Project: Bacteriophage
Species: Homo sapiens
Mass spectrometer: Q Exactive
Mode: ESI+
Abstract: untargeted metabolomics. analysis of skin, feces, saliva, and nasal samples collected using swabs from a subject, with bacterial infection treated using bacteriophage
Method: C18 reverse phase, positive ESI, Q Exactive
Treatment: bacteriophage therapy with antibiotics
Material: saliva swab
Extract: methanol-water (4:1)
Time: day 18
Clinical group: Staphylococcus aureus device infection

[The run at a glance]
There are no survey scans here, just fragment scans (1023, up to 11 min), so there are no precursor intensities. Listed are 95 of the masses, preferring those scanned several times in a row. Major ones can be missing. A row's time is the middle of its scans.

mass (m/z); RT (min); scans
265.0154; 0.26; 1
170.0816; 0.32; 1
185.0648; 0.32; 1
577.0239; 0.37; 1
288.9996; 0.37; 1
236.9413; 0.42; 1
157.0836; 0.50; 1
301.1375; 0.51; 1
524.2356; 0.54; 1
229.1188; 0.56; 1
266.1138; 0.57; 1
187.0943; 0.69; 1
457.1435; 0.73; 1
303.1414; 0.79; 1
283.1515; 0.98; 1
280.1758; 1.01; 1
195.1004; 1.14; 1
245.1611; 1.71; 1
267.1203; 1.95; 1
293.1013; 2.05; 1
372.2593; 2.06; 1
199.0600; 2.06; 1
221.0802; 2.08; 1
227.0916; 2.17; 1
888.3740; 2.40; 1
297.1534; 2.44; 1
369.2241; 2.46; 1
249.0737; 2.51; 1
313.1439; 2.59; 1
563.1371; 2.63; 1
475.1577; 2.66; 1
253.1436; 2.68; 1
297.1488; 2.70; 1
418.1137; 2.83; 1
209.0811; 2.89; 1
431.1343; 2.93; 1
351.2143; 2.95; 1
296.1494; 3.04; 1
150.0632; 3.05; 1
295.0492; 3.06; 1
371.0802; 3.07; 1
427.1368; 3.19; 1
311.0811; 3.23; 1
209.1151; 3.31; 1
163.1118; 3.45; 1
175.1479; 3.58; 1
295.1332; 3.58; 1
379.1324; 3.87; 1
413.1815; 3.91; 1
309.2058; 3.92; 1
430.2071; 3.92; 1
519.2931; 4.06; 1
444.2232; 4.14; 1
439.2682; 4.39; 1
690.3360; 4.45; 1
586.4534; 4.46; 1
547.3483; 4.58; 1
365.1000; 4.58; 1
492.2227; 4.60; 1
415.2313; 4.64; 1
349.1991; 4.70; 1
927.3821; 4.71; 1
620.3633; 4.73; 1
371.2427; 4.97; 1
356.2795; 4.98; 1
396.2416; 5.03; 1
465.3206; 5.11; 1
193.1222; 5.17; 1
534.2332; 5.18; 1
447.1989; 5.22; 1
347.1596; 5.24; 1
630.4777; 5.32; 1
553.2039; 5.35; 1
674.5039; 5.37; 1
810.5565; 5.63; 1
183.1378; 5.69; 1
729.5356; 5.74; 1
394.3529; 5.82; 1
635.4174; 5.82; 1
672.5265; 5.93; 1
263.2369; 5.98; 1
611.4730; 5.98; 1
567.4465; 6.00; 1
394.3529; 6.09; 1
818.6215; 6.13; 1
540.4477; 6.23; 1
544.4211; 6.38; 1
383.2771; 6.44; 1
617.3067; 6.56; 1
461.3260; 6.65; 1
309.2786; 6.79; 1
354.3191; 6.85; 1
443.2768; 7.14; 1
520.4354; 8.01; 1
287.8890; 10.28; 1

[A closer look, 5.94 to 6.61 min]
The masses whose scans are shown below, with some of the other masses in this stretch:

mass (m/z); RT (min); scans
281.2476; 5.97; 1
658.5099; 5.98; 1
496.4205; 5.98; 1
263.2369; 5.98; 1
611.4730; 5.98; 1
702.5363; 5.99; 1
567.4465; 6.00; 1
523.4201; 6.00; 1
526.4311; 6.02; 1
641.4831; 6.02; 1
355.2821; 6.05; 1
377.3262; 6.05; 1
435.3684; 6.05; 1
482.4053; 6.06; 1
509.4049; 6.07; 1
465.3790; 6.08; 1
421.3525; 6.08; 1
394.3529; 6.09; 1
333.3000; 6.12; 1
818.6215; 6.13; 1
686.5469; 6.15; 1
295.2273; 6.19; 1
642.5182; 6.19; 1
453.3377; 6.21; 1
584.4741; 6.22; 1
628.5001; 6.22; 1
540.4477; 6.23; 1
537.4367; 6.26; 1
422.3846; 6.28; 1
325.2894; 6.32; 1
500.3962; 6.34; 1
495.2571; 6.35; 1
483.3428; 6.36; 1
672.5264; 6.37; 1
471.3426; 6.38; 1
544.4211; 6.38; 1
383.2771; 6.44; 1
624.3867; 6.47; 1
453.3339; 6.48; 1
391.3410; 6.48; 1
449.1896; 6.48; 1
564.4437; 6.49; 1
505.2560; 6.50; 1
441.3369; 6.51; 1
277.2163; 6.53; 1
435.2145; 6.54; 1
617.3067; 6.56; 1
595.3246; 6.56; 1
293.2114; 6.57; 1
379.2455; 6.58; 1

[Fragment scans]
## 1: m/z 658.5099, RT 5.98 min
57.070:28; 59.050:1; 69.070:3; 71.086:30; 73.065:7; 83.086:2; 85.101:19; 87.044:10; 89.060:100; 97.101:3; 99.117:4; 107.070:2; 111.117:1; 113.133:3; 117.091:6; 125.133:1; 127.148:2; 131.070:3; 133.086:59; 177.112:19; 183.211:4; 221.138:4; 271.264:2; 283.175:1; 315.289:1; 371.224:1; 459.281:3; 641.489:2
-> [M+NH4]+ of C33H68O11; a weak lead is C13-Alcohol-10-ethoxylate, CCCCCCCCCCCCCOCCOCCOCCOCCOCCOCCOCCOCCOCCOCCO or something close to it. Confidence 0.53. Likely class: Organooxygen compounds.
Candidates for C33H68O11 [M+NH4]+, with the chance of each: C13-Alcohol-10-ethoxylate, CCCCCCCCCCCCCOCCOCCOCCOCCOCCOCCOCCOCCOCCOCCO (0.38); CC(C)CCCCCCCCCCOCCOCCOCCOCCOCCOCCOCCOCCOCCOCCO (0.04); something else (0.58)
Fragment ions: m/z 221.138 C10H21O5+; m/z 183.211 C13H27+; m/z 177.112 C8H17O4+; m/z 133.086 C6H13O3+; m/z 117.091 C6H13O2+; m/z 99.117 C7H15+; m/z 89.060 C4H9O2+; m/z 87.044 C4H7O2+; m/z 85.101 C6H13+; m/z 73.065 C4H9O+; m/z 71.086 C5H11+; m/z 57.070 C4H9+

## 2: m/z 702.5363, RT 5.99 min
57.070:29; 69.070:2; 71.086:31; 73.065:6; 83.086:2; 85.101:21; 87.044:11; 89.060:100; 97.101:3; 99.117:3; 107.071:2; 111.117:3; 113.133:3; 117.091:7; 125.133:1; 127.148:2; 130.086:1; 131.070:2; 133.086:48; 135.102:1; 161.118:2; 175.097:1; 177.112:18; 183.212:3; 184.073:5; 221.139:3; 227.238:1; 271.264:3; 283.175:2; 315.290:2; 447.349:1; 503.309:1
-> Ion C35H76NO12+, likely [M+NH4]+ of C35H72O12; structure open. Confidence 0.96. Likely class: Organooxygen compounds.
Fragment ions: m/z 177.112 C8H17O4+; m/z 133.086 C6H13O3+; m/z 117.091 C6H13O2+; m/z 89.060 C4H9O2+; m/z 87.044 C4H7O2+; m/z 85.101 C6H13+; m/z 73.065 C4H9O+; m/z 71.086 C5H11+; m/z 57.070 C4H9+

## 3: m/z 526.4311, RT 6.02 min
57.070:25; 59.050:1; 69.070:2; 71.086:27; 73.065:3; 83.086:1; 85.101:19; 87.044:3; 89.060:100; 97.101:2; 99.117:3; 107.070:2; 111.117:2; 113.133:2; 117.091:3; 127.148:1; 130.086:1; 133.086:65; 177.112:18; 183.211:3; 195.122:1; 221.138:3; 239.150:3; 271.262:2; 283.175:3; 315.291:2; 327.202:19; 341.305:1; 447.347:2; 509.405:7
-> [M+NH4]+ of C27H56O8; a weak lead is CCCCCCCCCCCCCOCCOCCOCCOCCOCCOCCOCCO or something close to it. Confidence 0.69. Likely class: Organooxygen compounds.
Fragment ions: m/z 509.405 C27H57O8+ (loss of NH3); m/z 327.202 C14H31O8+; m/z 85.101 C6H13+; m/z 71.086 C5H11+; m/z 57.070 C4H9+

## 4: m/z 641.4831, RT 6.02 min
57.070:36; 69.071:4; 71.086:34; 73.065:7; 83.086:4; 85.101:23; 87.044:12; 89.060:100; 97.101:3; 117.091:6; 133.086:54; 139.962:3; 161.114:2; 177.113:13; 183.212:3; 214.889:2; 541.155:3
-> Elutes with scan 1, and the two masses fit one molecule, C33H68O11, as [M+NH4]+ there and [M+H]+ here. So this ion is probably C33H69O11+.
Fragment ions: m/z 177.113 C8H17O4+; m/z 133.086 C6H13O3+; m/z 117.091 C6H13O2+; m/z 89.060 C4H9O2+; m/z 87.044 C4H7O2+; m/z 85.101 C6H13+; m/z 73.065 C4H9O+; m/z 71.086 C5H11+; m/z 57.070 C4H9+

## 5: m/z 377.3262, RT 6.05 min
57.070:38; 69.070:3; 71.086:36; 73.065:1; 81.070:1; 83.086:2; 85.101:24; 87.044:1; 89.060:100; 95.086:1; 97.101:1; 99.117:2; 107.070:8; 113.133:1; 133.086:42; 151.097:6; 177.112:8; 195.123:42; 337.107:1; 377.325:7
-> Ion formula C21H45O5+; adduct and structure open. Confidence 1.00. Likely class: Organooxygen compounds.
Fragment ions: m/z 377.325 precursor; m/z 195.123 C8H19O5+; m/z 151.097 C6H15O4+; m/z 107.070 C4H11O3+; m/z 85.101 C6H13+; m/z 71.086 C5H11+; m/z 57.070 C4H9+

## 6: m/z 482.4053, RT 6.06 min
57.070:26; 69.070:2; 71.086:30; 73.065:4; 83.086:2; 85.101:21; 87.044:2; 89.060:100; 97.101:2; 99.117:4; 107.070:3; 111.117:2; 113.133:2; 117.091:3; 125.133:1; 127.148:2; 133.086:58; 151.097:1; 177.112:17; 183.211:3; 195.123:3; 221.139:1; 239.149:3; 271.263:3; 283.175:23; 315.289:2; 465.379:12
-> Ion C25H56NO7+, likely [M+NH4]+ of C25H52O7; structure open. Confidence 1.00. Likely class: Organooxygen compounds.
Fragment ions: m/z 465.379 C25H53O7+ (loss of NH3); m/z 283.175 C12H27O7+; m/z 85.101 C6H13+; m/z 73.065 C4H9O+; m/z 71.086 C5H11+; m/z 57.070 C4H9+

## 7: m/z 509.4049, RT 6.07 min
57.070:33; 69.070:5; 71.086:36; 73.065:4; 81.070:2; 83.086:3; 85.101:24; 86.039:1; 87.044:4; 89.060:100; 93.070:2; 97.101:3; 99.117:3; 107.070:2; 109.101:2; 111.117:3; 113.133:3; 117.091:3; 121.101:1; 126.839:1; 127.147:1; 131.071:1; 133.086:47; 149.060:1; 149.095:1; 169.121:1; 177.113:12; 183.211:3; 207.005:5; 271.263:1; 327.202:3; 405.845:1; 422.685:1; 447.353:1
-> Elutes with scan 3, and together they fit one molecule, C27H56O8, as [M+NH4]+ there and [M+H]+ here. That would make the ion C27H57O8+.
Fragment ions: m/z 85.101 C6H13+; m/z 71.086 C5H11+; m/z 69.070 C5H9+; m/z 57.070 C4H9+

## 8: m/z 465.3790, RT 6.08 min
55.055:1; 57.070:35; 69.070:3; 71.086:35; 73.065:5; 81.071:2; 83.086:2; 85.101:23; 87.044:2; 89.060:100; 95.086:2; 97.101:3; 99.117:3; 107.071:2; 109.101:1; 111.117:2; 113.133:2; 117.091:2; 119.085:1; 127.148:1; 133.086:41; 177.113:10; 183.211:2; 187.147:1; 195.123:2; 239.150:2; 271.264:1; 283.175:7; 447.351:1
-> Comes out with scan 6, and together they fit one molecule, C25H52O7, as [M+NH4]+ there and [M+H]+ here. So this ion is probably C25H53O7+.
Fragment ions: m/z 283.175 C12H27O7+; m/z 85.101 C6H13+; m/z 73.065 C4H9O+; m/z 71.086 C5H11+; m/z 57.070 C4H9+

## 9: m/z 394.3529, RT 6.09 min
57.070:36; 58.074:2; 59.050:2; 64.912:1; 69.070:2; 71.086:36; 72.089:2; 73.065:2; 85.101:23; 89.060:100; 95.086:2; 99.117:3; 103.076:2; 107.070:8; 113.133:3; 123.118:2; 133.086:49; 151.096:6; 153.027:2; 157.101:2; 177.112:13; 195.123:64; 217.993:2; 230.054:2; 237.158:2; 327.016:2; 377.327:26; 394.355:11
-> Ion C21H48NO5+, likely [M+NH4]+ of C21H44O5; structure open. Confidence 0.99. Likely class: Organooxygen compounds.
Fragment ions: m/z 394.355 precursor; m/z 377.327 C21H45O5+ (loss of NH3); m/z 195.123 C8H19O5+; m/z 151.096 C6H15O4+; m/z 107.070 C4H11O3+; m/z 85.101 C6H13+; m/z 71.086 C5H11+; m/z 57.070 C4H9+

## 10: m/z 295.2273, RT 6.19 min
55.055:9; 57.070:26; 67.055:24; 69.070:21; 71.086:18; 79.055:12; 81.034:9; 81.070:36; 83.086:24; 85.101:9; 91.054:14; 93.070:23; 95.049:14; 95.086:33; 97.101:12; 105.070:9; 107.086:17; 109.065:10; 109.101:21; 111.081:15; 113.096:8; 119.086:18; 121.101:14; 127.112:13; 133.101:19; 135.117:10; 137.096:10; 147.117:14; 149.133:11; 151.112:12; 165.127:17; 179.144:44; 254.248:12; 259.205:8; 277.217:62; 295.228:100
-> Ion C18H31O3+, likely [M+H]+ of C18H30O3; structure open. Confidence 0.94.
Fragment ions: m/z 295.228 precursor; m/z 277.217 C18H29O2+ (loss of H2O); m/z 259.205 C18H27O+ (loss of 2 H2O); m/z 179.144 C12H19O+; m/z 165.127 C11H17O+; m/z 151.112 C10H15O+; m/z 149.133 C11H17+; m/z 147.117 C11H15+; m/z 137.096 C9H13O+; m/z 135.117 C10H15+; m/z 133.101 C10H13+; m/z 127.112 C8H15O+; m/z 121.101 C9H13+; m/z 119.086 C9H11+; m/z 113.096 C7H13O+; m/z 111.081 C7H11O+; m/z 109.101 C8H13+; m/z 109.065 C7H9O+; m/z 107.086 C8H11+; m/z 105.070 C8H9+; m/z 97.101 C7H13+; m/z 95.086 C7H11+; m/z 95.049 C6H7O+; m/z 93.070 C7H9+; m/z 91.054 C7H7+; m/z 85.101 C6H13+; m/z 83.086 C6H11+; m/z 81.070 C6H9+; m/z 81.034 C5H5O+; m/z 79.055 C6H7+; m/z 71.086 C5H11+; m/z 69.070 C5H9+; m/z 67.055 C5H7+; m/z 57.070 C4H9+; m/z 55.055 C4H7+

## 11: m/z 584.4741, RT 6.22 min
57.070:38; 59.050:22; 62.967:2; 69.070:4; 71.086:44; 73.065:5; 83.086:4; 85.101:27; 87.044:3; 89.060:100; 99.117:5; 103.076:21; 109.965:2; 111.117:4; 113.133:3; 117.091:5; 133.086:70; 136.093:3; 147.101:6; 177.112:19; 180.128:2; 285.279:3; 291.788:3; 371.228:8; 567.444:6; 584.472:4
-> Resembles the [M+NH4]+ spectrum of Polidocanol (CCCCCCCCCCCCOCCOCCOCCOCCOCCOCCOCCOCCOCCO, m/z 600.4681); the precursor differs by -O. That gives C30H62O9 ([M+NH4]+). Suggests one oxygen fewer (a deoxy form). The scaffold is a hypothesis.
Fragment ions: m/z 584.472 precursor; m/z 285.279 C18H37O2+; m/z 177.112 C8H17O4+; m/z 133.086 C6H13O3+; m/z 117.091 C6H13O2+; m/z 113.133 C8H17+; m/z 111.117 C8H15+; m/z 99.117 C7H15+; m/z 89.060 C4H9O2+; m/z 87.044 C4H7O2+; m/z 85.101 C6H13+; m/z 83.086 C6H11+; m/z 73.065 C4H9O+; m/z 71.086 C5H11+; m/z 69.070 C5H9+; m/z 57.070 C4H9+

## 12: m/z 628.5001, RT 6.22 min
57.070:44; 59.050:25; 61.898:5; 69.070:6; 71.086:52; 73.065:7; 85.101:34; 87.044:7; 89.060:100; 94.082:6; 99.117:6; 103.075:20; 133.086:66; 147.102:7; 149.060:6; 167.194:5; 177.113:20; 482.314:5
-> Ion C32H70NO10+, likely [M+NH4]+ of C32H66O10; structure open. Confidence 0.95. Likely class: Organooxygen compounds.
Candidates for C32H66O10 [M+NH4]+, with the chance of each: CCCCCCCCCCCCCCOCCOCCOCCOCCOCCOCCOCCOCCOCCO (0.50); something else (0.50)
Fragment ions: m/z 177.113 C8H17O4+; m/z 149.060 C9H9O2+; m/z 147.102 C7H15O3+; m/z 133.086 C6H13O3+; m/z 103.075 C5H11O2+; m/z 99.117 C7H15+; m/z 89.060 C4H9O2+; m/z 87.044 C4H7O2+; m/z 85.101 C6H13+; m/z 73.065 C4H9O+; m/z 71.086 C5H11+; m/z 69.070 C5H9+; m/z 59.050 C3H7O+; m/z 57.070 C4H9+

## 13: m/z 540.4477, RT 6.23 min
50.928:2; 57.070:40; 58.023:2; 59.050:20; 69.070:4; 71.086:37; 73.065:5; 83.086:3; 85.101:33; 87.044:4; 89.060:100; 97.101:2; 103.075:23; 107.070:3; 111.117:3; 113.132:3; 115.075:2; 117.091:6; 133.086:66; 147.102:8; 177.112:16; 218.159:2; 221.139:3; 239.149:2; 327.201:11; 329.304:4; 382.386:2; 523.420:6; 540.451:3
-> Ion C28H62NO8+, likely [M+NH4]+ of C28H58O8; structure open. Confidence 0.98. Likely class: Organooxygen compounds.
Candidates for C28H58O8 [M+NH4]+, with the chance of each: CCCCCCCCCCCCCCOCCOCCOCCOCCOCCOCCOCCO (0.48); something else (0.52)
Fragment ions: m/z 540.451 precursor; m/z 523.420 C28H59O8+ (loss of NH3); m/z 327.201 C14H31O8+; m/z 147.102 C7H15O3+; m/z 117.091 C6H13O2+; m/z 103.075 C5H11O2+; m/z 85.101 C6H13+; m/z 73.065 C4H9O+; m/z 71.086 C5H11+; m/z 69.070 C5H9+; m/z 59.050 C3H7O+; m/z 57.070 C4H9+

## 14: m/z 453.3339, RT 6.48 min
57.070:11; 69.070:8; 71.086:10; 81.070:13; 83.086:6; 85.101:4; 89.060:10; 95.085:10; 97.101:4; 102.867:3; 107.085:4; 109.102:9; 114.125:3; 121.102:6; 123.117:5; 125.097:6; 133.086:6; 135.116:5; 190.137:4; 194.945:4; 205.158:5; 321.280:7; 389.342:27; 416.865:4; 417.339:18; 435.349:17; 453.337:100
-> Ion formula C28H46NaO3+; adduct and structure open. This ion alone may not settle the call. Confidence 0.95.
Fragment ions: m/z 453.337 precursor; m/z 389.342 C26H45O2+ (loss of C2HNaO); m/z 321.280 C21H37O2+; m/z 205.158 C14H21O+; m/z 135.116 C10H15+; m/z 125.097 C8H13O+; m/z 123.117 C9H15+; m/z 121.102 C9H13+; m/z 109.102 C8H13+; m/z 107.085 C8H11+; m/z 97.101 C7H13+; m/z 95.085 C7H11+; m/z 85.101 C6H13+; m/z 83.086 C6H11+; m/z 81.070 C6H9+; m/z 71.086 C5H11+; m/z 69.070 C5H9+; m/z 57.070 C4H9+

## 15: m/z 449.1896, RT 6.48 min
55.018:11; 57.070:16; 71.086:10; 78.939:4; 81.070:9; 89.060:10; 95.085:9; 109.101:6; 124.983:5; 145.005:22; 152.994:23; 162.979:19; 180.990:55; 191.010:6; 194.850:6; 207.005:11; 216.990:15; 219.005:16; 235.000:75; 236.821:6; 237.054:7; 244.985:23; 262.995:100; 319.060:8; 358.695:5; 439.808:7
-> Fragments with one fitting formula: 95.085 C7H11+, 89.060 C4H9O2+, 81.070 C6H9+, 71.086 C5H11+, 57.070 C4H9+, 55.018 C3H3O+. No confident formula. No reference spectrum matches.

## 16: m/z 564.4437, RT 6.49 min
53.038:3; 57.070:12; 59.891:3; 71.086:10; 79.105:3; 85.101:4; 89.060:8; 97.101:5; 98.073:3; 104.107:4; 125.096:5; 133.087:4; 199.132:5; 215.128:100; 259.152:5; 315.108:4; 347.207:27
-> Fragments with one fitting formula: 89.060 C4H9O2+, 71.086 C5H11+, 57.070 C4H9+. No confident formula. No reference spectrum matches.

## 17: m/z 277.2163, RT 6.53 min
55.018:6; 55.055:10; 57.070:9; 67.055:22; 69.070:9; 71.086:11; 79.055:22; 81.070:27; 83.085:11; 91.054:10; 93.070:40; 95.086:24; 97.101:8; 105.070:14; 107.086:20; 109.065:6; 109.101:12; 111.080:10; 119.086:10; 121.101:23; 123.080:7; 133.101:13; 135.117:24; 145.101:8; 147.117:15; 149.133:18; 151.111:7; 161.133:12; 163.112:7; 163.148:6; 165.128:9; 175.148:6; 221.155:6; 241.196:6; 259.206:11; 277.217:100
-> Ion formula C18H29O2+; adduct and structure open. Confidence 1.00.
Fragment ions: m/z 277.217 precursor; m/z 259.206 C18H27O+ (loss of H2O); m/z 241.196 C18H25+ (loss of 2 H2O); m/z 221.155 C14H21O2+ (loss of C4H8); m/z 175.148 C13H19+; m/z 165.128 C11H17O+; m/z 163.148 C12H19+; m/z 163.112 C11H15O+; m/z 161.133 C12H17+; m/z 151.111 C10H15O+; m/z 149.133 C11H17+; m/z 147.117 C11H15+; m/z 145.101 C11H13+; m/z 135.117 C10H15+; m/z 133.101 C10H13+; m/z 123.080 C8H11O+; m/z 121.101 C9H13+; m/z 119.086 C9H11+; m/z 111.080 C7H11O+; m/z 109.101 C8H13+; m/z 109.065 C7H9O+; m/z 107.086 C8H11+; m/z 105.070 C8H9+; m/z 97.101 C7H13+; m/z 95.086 C7H11+; m/z 93.070 C7H9+; m/z 91.054 C7H7+; m/z 83.085 C6H11+; m/z 81.070 C6H9+; m/z 79.055 C6H7+; m/z 71.086 C5H11+; m/z 69.070 C5H9+; m/z 67.055 C5H7+; m/z 57.070 C4H9+; m/z 55.055 C4H7+; m/z 55.018 C3H3O+

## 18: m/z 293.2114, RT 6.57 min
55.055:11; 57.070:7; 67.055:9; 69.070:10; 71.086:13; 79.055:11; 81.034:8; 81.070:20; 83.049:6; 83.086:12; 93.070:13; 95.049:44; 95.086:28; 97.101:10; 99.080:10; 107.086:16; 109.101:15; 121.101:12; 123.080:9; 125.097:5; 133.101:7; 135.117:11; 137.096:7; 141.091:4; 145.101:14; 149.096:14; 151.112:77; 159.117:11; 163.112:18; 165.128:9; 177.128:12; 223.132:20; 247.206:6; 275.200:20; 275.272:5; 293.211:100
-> Ion formula C18H29O3+; adduct and structure open. Confidence 1.00.
Fragment ions: m/z 293.211 precursor; m/z 275.200 C18H27O2+ (loss of H2O); m/z 247.206 C17H27O+ (loss of CH2O2); m/z 177.128 C12H17O+; m/z 165.128 C11H17O+; m/z 163.112 C11H15O+; m/z 159.117 C12H15+; m/z 151.112 C10H15O+; m/z 149.096 C10H13O+; m/z 145.101 C11H13+; m/z 141.091 C8H13O2+; m/z 137.096 C9H13O+; m/z 135.117 C10H15+; m/z 133.101 C10H13+; m/z 125.097 C8H13O+; m/z 123.080 C8H11O+; m/z 121.101 C9H13+; m/z 109.101 C8H13+; m/z 107.086 C8H11+; m/z 99.080 C6H11O+; m/z 97.101 C7H13+; m/z 95.086 C7H11+; m/z 95.049 C6H7O+; m/z 93.070 C7H9+; m/z 83.086 C6H11+; m/z 83.049 C5H7O+; m/z 81.070 C6H9+; m/z 81.034 C5H5O+; m/z 79.055 C6H7+; m/z 71.086 C5H11+; m/z 69.070 C5H9+; m/z 67.055 C5H7+; m/z 57.070 C4H9+; m/z 55.055 C4H7+

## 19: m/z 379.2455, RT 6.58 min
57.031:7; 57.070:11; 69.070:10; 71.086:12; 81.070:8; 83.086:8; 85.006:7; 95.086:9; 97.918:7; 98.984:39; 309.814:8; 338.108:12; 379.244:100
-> Best ion formula, uncertain: C20H36NaO5+. This ion alone may not settle the call. Confidence 0.82.
Fragment ions: m/z 379.244 precursor; m/z 95.086 C7H11+; m/z 83.086 C6H11+; m/z 81.070 C6H9+; m/z 71.086 C5H11+; m/z 69.070 C5H9+; m/z 57.070 C4H9+

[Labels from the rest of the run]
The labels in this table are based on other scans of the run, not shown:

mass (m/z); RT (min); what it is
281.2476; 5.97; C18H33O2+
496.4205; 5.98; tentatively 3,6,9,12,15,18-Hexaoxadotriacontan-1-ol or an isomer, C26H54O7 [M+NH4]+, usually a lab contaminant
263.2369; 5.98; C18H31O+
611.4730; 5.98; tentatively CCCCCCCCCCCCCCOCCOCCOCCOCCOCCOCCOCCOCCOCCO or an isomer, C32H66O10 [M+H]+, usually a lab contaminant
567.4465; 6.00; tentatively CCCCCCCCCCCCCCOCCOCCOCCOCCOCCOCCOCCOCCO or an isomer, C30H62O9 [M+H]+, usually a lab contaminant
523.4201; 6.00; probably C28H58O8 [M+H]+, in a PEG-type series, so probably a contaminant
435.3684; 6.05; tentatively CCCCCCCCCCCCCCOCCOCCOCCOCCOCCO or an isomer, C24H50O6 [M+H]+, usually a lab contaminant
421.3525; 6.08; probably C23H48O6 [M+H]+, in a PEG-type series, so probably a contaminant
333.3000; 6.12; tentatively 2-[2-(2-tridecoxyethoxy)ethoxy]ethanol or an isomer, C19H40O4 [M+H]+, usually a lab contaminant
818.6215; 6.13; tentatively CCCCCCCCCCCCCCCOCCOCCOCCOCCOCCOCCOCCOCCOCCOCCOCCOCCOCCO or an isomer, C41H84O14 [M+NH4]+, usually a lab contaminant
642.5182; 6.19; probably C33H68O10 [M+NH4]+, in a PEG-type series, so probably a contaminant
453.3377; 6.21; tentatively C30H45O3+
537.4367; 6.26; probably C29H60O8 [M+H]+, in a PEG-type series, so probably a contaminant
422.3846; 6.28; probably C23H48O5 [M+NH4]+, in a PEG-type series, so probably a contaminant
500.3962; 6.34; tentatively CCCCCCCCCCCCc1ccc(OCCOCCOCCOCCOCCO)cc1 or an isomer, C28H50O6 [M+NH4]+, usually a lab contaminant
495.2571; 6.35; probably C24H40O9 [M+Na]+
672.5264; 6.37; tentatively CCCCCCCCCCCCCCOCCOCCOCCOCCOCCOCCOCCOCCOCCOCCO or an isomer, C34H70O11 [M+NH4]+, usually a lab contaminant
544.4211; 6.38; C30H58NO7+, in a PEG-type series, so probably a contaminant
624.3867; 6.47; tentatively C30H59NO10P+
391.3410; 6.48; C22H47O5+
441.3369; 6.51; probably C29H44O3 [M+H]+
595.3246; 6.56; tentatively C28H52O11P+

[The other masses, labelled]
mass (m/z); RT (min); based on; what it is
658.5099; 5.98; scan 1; tentatively C13-Alcohol-10-ethoxylate or an isomer, C33H68O11 [M+NH4]+, usually a lab contaminant
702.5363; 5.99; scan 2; probably C35H72O12 [M+NH4]+
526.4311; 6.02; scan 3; tentatively CCCCCCCCCCCCCOCCOCCOCCOCCOCCOCCOCCO or an isomer, C27H56O8 [M+NH4]+, usually a lab contaminant
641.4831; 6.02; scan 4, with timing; probably [M+H]+ of the molecule that gives 658.5099 (tentatively C13-Alcohol-10-ethoxylate or an isomer), usually a lab contaminant
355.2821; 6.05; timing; probably [M+Na]+ of the molecule that gives 333.3000 (tentatively 2-[2-(2-tridecoxyethoxy)ethoxy]ethanol or an isomer), usually a lab contaminant
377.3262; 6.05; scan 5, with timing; probably [M+H]+ of the molecule that gives 394.3529 (C21H44O5), in a PEG-type series, so probably a contaminant
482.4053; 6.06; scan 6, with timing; probably [M+NH4]+ of the molecule that gives 465.3790 (C25H52O7), in a PEG-type series, so probably a contaminant
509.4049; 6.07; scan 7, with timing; probably [M+H]+ of the molecule that gives 526.4311 (tentatively CCCCCCCCCCCCCOCCOCCOCCOCCOCCOCCOCCO or an isomer), usually a lab contaminant
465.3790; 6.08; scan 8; probably C25H52O7 [M+H]+, in a PEG-type series, so probably a contaminant
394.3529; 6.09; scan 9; probably C21H44O5 [M+NH4]+, in a PEG-type series, so probably a contaminant
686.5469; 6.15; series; probably a PEG-type polymer or detergent, in a series with steps of C2H4O
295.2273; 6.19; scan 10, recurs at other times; probably C18H30O3 [M+H]+ (perhaps background, or a peak's tail)
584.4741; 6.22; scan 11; probably C30H62O9 [M+NH4]+, in a PEG-type series, so probably a contaminant
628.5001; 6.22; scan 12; probably C32H66O10 [M+NH4]+, in a PEG-type series, so probably a contaminant
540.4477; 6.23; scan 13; probably C28H58O8 [M+NH4]+, in a PEG-type series, so probably a contaminant
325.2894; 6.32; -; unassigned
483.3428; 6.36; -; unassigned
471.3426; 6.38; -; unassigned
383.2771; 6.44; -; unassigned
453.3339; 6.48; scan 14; probably C28H46NaO3+
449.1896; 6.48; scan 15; unassigned
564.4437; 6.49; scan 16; unassigned
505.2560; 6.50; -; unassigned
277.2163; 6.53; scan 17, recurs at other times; C18H29O2+ (perhaps background, or a peak's tail)
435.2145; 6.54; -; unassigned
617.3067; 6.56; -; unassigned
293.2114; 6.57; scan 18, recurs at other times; C18H29O3+ (perhaps background, or a peak's tail)
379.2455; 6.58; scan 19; tentatively C20H36NaO5+

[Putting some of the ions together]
- At 5.98 min, 2 masses probably come from one molecule, tentatively C13-Alcohol-10-ethoxylate or an isomer (C33H68O11), usually a lab contaminant: 658.5099 [M+NH4]+ and 641.4831 [M+H]+.
- At 6.02 min, 2 masses probably come from one molecule, tentatively CCCCCCCCCCCCCOCCOCCOCCOCCOCCOCCOCCO or an isomer (C27H56O8), usually a lab contaminant: 526.4311 [M+NH4]+ and 509.4049 [M+H]+.
- At 6.08 min, 2 masses probably come from one molecule, C25H52O7, in a PEG-type series, so probably a contaminant: 465.3790 [M+H]+ and 482.4053 [M+NH4]+.
- At 6.09 min, 2 masses probably come from one molecule, C21H44O5, in a PEG-type series, so probably a contaminant: 394.3529 [M+NH4]+ and 377.3262 [M+H]+.
- At 6.12 min, 2 masses probably come from one molecule, tentatively 2-[2-(2-tridecoxyethoxy)ethoxy]ethanol or an isomer (C19H40O4), usually a lab contaminant: 333.3000 [M+H]+ and 355.2821 [M+Na]+.